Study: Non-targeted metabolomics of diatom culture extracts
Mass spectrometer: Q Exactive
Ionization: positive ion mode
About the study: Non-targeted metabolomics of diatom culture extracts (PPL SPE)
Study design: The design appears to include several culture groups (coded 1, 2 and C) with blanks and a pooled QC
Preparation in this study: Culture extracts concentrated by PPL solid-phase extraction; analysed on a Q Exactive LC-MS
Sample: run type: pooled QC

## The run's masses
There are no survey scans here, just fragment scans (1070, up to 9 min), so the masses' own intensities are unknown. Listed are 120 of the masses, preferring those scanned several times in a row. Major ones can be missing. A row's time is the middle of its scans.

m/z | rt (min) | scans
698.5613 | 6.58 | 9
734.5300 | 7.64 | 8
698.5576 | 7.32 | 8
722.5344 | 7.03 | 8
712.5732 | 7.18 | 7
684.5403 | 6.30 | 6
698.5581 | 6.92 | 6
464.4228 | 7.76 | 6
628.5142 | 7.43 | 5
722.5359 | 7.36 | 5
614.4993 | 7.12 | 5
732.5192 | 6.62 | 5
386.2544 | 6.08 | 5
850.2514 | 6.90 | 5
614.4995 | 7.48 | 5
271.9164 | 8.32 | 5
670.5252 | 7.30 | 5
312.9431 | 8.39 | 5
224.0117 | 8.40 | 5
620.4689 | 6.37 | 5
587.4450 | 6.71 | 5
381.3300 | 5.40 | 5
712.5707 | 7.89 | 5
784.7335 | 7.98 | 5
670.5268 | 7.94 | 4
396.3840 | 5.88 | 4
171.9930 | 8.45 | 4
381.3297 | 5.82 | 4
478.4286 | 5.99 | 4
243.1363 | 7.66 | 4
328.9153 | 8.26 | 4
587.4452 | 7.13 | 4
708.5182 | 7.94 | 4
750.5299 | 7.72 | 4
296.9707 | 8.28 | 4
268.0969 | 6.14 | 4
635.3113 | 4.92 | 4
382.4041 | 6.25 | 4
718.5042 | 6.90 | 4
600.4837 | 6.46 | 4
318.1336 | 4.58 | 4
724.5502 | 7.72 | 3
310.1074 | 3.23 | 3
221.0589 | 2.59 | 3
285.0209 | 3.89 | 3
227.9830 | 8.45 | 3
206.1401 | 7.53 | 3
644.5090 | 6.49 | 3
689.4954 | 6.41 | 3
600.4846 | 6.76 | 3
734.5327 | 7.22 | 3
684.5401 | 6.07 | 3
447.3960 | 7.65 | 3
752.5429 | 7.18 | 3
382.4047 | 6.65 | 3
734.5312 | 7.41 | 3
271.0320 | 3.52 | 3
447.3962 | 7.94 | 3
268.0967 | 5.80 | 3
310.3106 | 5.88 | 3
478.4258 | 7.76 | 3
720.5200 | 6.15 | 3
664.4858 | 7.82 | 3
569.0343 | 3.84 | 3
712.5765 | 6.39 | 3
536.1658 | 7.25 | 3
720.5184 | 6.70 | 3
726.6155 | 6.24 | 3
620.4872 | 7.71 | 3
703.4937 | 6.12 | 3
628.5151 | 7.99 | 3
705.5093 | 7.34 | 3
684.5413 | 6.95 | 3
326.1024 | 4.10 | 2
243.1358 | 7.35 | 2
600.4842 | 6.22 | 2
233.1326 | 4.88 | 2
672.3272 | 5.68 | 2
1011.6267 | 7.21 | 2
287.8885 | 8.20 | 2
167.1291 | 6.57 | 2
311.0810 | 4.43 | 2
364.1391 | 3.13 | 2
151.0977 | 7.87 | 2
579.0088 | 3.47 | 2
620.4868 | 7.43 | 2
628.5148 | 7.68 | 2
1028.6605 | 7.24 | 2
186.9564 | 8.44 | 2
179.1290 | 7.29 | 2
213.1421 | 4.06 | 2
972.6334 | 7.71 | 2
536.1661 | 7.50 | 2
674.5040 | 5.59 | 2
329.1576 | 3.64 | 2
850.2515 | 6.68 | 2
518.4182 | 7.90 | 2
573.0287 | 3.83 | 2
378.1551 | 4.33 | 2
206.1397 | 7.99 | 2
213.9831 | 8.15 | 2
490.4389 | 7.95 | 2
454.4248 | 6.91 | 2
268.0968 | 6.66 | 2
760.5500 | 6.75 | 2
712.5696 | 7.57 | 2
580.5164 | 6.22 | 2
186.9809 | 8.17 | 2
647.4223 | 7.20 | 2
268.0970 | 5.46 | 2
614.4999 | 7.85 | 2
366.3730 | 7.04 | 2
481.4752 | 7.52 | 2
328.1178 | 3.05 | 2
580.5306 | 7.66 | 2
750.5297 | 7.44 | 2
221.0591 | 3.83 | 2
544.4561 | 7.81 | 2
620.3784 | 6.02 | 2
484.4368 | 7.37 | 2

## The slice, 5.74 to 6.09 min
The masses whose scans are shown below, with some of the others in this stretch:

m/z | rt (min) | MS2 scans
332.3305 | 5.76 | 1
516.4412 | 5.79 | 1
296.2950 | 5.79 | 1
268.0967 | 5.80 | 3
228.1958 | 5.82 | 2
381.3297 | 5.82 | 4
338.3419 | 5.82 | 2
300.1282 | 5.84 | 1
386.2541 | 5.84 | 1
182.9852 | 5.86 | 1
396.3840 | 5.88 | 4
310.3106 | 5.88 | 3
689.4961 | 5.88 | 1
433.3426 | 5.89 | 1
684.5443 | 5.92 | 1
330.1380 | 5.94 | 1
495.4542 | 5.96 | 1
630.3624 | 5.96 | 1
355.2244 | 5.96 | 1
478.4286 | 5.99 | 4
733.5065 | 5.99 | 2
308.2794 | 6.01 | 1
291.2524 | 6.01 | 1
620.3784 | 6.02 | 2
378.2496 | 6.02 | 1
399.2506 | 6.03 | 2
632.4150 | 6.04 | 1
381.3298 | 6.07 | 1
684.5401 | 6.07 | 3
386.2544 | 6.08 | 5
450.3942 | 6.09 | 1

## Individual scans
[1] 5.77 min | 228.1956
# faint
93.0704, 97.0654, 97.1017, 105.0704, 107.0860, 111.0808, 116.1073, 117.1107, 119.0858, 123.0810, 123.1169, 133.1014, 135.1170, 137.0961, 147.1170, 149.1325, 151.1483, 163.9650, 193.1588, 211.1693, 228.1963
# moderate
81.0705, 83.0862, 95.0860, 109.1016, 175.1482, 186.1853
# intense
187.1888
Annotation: Likely formula C13H25NO2 ([M+H]+, ion C13H26NO2+).
Peaks:
81.0705 C6H9+
83.0862 C6H11+
93.0704 C7H9+
95.0860 C7H11+
97.1017 C7H13+
109.1016 C8H13+
116.1073 C6H14NO+
119.0858 C9H11+
133.1014 C10H13+
151.1483 C11H19+
175.1482 C13H19+
186.1853 C11H24NO+
193.1588 C13H21O+
228.1963 C13H26NO2+ (precursor)

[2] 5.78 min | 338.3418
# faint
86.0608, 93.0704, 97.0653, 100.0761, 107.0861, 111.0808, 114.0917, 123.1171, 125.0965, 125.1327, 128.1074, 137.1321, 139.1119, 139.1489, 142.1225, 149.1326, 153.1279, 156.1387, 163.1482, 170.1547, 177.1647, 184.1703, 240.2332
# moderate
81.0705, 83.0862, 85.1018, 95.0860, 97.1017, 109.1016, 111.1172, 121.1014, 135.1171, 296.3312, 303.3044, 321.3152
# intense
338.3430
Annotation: Likely formula C22H43NO ([M+H]+, ion C22H44NO+). Likely class: Fatty Acyls.
Peaks:
81.0705 C6H9+
83.0862 C6H11+
85.1018 C6H13+
86.0608 C4H8NO+
93.0704 C7H9+
95.0860 C7H11+
97.0653 C6H9O+
97.1017 C7H13+
100.0761 C5H10NO+
107.0861 C8H11+
109.1016 C8H13+
111.0808 C7H11O+
111.1172 C8H15+
114.0917 C6H12NO+
121.1014 C9H13+
123.1171 C9H15+
125.0965 C8H13O+
125.1327 C9H17+
128.1074 C7H14NO+
135.1171 C10H15+
137.1321 C10H17+
139.1119 C9H15O+
139.1489 C10H19+
142.1225 C8H16NO+
149.1326 C11H17+
153.1279 C10H17O+
156.1387 C9H18NO+
163.1482 C12H19+
170.1547 C10H20NO+
177.1647 C13H21+
184.1703 C11H22NO+
240.2332 C15H30NO+
296.3312 C20H42N+
303.3044 C22H39+
321.3152 C22H41O+
338.3430 C22H44NO+ (precursor)

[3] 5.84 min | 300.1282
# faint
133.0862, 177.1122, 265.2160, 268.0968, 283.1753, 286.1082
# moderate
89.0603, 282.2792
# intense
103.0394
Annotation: Small ions: 103.0394 C4H7O3+, 89.0603 C4H9O2+. Formula candidates: C10H22NO9+, score 0.35. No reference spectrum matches.

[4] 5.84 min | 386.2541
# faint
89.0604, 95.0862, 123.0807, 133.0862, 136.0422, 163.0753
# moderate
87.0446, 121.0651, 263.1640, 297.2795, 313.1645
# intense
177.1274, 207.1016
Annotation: Likely Cc1cc(CCC(=O)OCCOCCOCCO)cc(C(C)(C)C)c1O (C20H32O6, [M+NH4]+). Likely class: Benzene and substituted derivatives.
Structure candidates for C20H32O6 [M+NH4]+, most likely first:
Cc1cc(CCC(=O)OCCOCCOCCO)cc(C(C)(C)C)c1O, p=0.71
none of these, p=0.29
Peaks:
87.0446 C4H7O2+
89.0604 C4H9O2+ from *CCOCCO
121.0651 C8H9O+
163.0753 C10H11O2+
177.1274 C12H17O+ from *Cc1cc(C)c(O)c(C(C)(C)C)c1
207.1016 C12H15O3+
313.1645 C16H25O6+ from *c1cc(CCC(=O)OCCOCCOCCO)cc(C)c1O

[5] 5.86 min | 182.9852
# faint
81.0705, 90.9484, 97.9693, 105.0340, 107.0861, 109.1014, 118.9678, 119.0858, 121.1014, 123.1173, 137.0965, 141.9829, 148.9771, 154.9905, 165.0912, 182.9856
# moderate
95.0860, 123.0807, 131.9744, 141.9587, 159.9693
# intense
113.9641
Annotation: Likely inorganic or metal-containing ion.

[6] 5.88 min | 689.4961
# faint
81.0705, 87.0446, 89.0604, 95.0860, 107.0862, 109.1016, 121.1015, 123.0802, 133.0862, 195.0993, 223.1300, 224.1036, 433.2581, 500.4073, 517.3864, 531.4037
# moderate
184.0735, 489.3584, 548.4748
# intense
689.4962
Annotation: Small ions: 121.1015 C9H13+, 109.1016 C8H13+, 107.0862 C8H11+, 95.0860 C7H11+, 89.0604 C4H9O2+, 87.0446 C4H7O2+, 81.0705 C6H9+. Often a marker: 89.0604 (polyethylene glycol unit); isomers are possible. No formula scored well. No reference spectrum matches.

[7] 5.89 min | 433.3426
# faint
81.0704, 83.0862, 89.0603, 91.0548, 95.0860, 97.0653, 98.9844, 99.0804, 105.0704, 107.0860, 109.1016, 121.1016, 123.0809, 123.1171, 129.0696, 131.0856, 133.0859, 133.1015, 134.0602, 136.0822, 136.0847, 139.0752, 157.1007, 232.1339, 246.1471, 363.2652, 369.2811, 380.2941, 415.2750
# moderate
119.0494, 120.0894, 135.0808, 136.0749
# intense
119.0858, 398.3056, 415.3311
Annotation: Best ion formula, uncertain: C26H45N2O3+.
Peaks:
81.0704 C6H9+
83.0862 C6H11+
91.0548 C7H7+
95.0860 C7H11+
105.0704 C8H9+
107.0860 C8H11+
109.1016 C8H13+
119.0494 C8H7O+
119.0858 C9H11+
121.1016 C9H13+
123.0809 C8H11O+
123.1171 C9H15+
131.0856 C10H11+
133.1015 C10H13+
134.0602 C8H8NO+
135.0808 C9H11O+
139.0752 C8H11O2+
232.1339 C14H18NO2+
380.2941 C26H38NO+
398.3056 C26H40NO2+
415.3311 C26H43N2O2+

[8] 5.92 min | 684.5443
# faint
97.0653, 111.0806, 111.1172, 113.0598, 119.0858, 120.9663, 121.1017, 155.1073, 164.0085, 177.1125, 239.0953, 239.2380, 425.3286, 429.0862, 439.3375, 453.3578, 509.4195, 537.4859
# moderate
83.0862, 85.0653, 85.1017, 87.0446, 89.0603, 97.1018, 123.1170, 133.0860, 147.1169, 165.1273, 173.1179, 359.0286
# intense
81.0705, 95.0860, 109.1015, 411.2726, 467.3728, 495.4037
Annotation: Best ion formula, uncertain: C39H74NO8+.
Peaks:
81.0705 C6H9+
83.0862 C6H11+
85.0653 C5H9O+
85.1017 C6H13+
87.0446 C4H7O2+
95.0860 C7H11+
97.0653 C6H9O+
97.1018 C7H13+
109.1015 C8H13+
111.0806 C7H11O+
111.1172 C8H15+
113.0598 C6H9O2+
119.0858 C9H11+
121.1017 C9H13+
123.1170 C9H15+
147.1169 C11H15+
155.1073 C9H15O2+
165.1273 C11H17O+
173.1179 C9H17O3+
239.2380 C16H31O+
425.3286 C25H45O5+
453.3578 C27H49O5+
467.3728 C28H51O5+
495.4037 C30H55O5+
509.4195 C31H57O5+

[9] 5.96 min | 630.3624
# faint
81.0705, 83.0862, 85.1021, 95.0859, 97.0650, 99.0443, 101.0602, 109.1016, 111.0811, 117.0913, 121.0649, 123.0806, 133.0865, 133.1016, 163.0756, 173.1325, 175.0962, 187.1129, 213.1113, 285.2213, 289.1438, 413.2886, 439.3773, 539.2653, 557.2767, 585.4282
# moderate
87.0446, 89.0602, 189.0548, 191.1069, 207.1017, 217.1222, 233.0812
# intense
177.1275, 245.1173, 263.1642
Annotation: Small ions: 133.0865 C6H13O3+, 109.1016 C8H13+, 95.0859 C7H11+, 89.0602 C4H9O2+, 87.0446 C4H7O2+, 83.0862 C6H11+, 81.0705 C6H9+. Formula candidates: C35H52NO9+, score 0.18. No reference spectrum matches.

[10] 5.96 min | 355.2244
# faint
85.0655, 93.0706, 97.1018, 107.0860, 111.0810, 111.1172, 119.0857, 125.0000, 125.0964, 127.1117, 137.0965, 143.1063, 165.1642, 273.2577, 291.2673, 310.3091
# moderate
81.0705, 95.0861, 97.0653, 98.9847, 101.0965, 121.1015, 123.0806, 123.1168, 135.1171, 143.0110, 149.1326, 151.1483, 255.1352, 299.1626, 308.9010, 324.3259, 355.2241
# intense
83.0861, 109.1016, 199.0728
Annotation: Likely formula C16H35O6P ([M+H]+, ion C16H36O6P+). Likely class: Organic phosphoric acids and derivatives.
Structure candidates for C16H35O6P [M+H]+, most likely first:
CCCCOCCOP(=O)(OCCCC)OCCOCCCC (in silico), p=0.22
none of these, p=0.78
Peaks:
81.0705 C6H9+
83.0861 C6H11+
85.0655 C5H9O+
93.0706 C7H9+
95.0861 C7H11+
97.0653 C6H9O+
97.1018 C7H13+
98.9847 H4O4P+
101.0965 C6H13O+
107.0860 C8H11+
109.1016 C8H13+
111.0810 C7H11O+
111.1172 C8H15+
119.0857 C9H11+
121.1015 C9H13+
123.0806 C8H11O+
123.1168 C9H15+
125.0000 C2H6O4P+
125.0964 C8H13O+
127.1117 C8H15O+
135.1171 C10H15+
137.0965 C9H13O+
143.0110 C2H8O5P+
143.1063 C8H15O2+
149.1326 C11H17+
151.1483 C11H19+
165.1642 C12H21+
199.0728 C6H16O5P+
255.1352 C10H24O5P+
299.1626 C12H28O6P+
355.2241 C16H36O6P+ (precursor)

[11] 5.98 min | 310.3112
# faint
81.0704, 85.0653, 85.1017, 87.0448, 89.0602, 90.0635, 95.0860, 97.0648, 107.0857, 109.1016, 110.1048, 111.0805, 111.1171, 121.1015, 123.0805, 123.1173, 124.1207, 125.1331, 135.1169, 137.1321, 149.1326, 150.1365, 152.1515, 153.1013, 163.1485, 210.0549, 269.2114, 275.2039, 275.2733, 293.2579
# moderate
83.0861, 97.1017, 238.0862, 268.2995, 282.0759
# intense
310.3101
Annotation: Composition C20H40NO+; not identified further.
Peaks:
81.0704 C6H9+
83.0861 C6H11+
85.0653 C5H9O+
85.1017 C6H13+
95.0860 C7H11+
97.0648 C6H9O+
97.1017 C7H13+
107.0857 C8H11+
109.1016 C8H13+
111.0805 C7H11O+
111.1171 C8H15+
121.1015 C9H13+
123.0805 C8H11O+
123.1173 C9H15+
125.1331 C9H17+
135.1169 C10H15+
137.1321 C10H17+
149.1326 C11H17+
163.1485 C12H19+
268.2995 C18H38N+
275.2733 C20H35+
310.3101 C20H40NO+ (precursor)

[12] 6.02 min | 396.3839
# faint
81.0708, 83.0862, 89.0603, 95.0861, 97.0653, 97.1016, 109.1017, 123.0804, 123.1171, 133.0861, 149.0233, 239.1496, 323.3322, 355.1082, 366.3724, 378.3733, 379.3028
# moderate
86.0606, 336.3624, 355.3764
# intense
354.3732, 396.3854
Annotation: Likely formula C25H49NO2 ([M+H]+, ion C25H50NO2+).
Peaks:
81.0708 C6H9+
86.0606 C4H8NO+
95.0861 C7H11+
97.1016 C7H13+
109.1017 C8H13+
336.3624 C23H46N+
354.3732 C23H48NO+
366.3724 C24H48NO+
378.3733 C25H48NO+
396.3854 C25H50NO2+ (precursor)

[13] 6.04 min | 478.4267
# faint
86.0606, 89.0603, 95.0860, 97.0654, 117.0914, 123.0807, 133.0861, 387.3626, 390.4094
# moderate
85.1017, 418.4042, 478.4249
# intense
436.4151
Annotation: Best ion formula, uncertain: C30H56NO3+.
Peaks:
85.1017 C6H13+
390.4094 C27H52N+
418.4042 C28H52NO+
436.4151 C28H54NO2+
478.4249 C30H56NO3+ (precursor)

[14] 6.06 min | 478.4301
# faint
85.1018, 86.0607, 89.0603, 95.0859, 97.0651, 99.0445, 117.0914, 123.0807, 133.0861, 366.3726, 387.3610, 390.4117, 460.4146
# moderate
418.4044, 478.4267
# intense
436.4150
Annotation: Small ions: 89.0603 C4H9O2+, 85.1018 C6H13+. No formula scored well. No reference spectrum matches.

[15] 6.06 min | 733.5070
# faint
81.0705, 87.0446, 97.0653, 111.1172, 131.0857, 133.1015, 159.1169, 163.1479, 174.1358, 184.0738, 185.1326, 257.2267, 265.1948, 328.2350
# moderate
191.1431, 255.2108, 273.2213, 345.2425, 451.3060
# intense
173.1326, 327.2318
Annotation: Best ion formula, uncertain: C46H69O7+.
Peaks:
87.0446 C4H7O2+
131.0857 C10H11+
163.1479 C12H19+
173.1326 C13H17+
185.1326 C14H17+
191.1431 C13H19O+
255.2108 C19H27+
273.2213 C19H29O+
327.2318 C22H31O2+
345.2425 C22H33O3+
451.3060 C26H43O6+

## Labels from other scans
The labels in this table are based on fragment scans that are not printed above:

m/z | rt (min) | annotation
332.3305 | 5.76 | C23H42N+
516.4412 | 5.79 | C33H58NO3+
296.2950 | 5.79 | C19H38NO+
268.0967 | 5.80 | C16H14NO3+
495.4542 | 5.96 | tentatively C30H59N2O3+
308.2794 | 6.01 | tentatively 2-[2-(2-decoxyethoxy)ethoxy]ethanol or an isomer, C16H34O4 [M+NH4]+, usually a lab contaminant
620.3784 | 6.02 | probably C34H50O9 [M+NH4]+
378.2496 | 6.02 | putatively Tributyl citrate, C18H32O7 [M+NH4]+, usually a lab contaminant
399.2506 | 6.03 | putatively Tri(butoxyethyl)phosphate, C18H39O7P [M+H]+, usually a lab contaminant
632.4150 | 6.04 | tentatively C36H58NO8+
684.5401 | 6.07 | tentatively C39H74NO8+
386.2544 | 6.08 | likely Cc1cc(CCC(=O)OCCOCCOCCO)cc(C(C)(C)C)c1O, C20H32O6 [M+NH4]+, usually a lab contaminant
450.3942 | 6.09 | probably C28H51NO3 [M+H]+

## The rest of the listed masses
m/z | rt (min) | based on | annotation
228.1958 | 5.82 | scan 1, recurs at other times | probably C13H25NO2 [M+H]+ (perhaps background, or a peak's tail)
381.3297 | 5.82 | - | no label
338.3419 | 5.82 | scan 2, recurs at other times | probably C22H43NO [M+H]+ (perhaps background, or a peak's tail)
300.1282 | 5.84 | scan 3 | no label
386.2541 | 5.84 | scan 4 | likely Cc1cc(CCC(=O)OCCOCCOCCO)cc(C(C)(C)C)c1O, C20H32O6 [M+NH4]+, usually a lab contaminant
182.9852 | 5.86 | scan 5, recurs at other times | probably an inorganic or metal-containing ion (perhaps background, or a peak's tail)
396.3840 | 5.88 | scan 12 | probably C25H49NO2 [M+H]+
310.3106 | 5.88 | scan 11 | C20H40NO+
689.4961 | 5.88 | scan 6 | no label
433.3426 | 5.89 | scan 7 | tentatively C26H45N2O3+
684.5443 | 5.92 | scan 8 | tentatively C39H74NO8+
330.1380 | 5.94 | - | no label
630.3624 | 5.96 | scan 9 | no label
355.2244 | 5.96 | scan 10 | probably C16H35O6P [M+H]+
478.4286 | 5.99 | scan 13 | tentatively C30H56NO3+
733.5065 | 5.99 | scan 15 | tentatively C46H69O7+
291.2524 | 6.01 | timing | probably [M+H]+ of the molecule that gives 308.2794 (tentatively 2-[2-(2-decoxyethoxy)ethoxy]ethanol or an isomer), usually a lab contaminant
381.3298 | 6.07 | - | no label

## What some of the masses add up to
- At 6.01 min, 2 masses probably come from one molecule, tentatively 2-[2-(2-decoxyethoxy)ethoxy]ethanol or an isomer (C16H34O4), usually a lab contaminant: 308.2794 [M+NH4]+ and 291.2524 [M+H]+.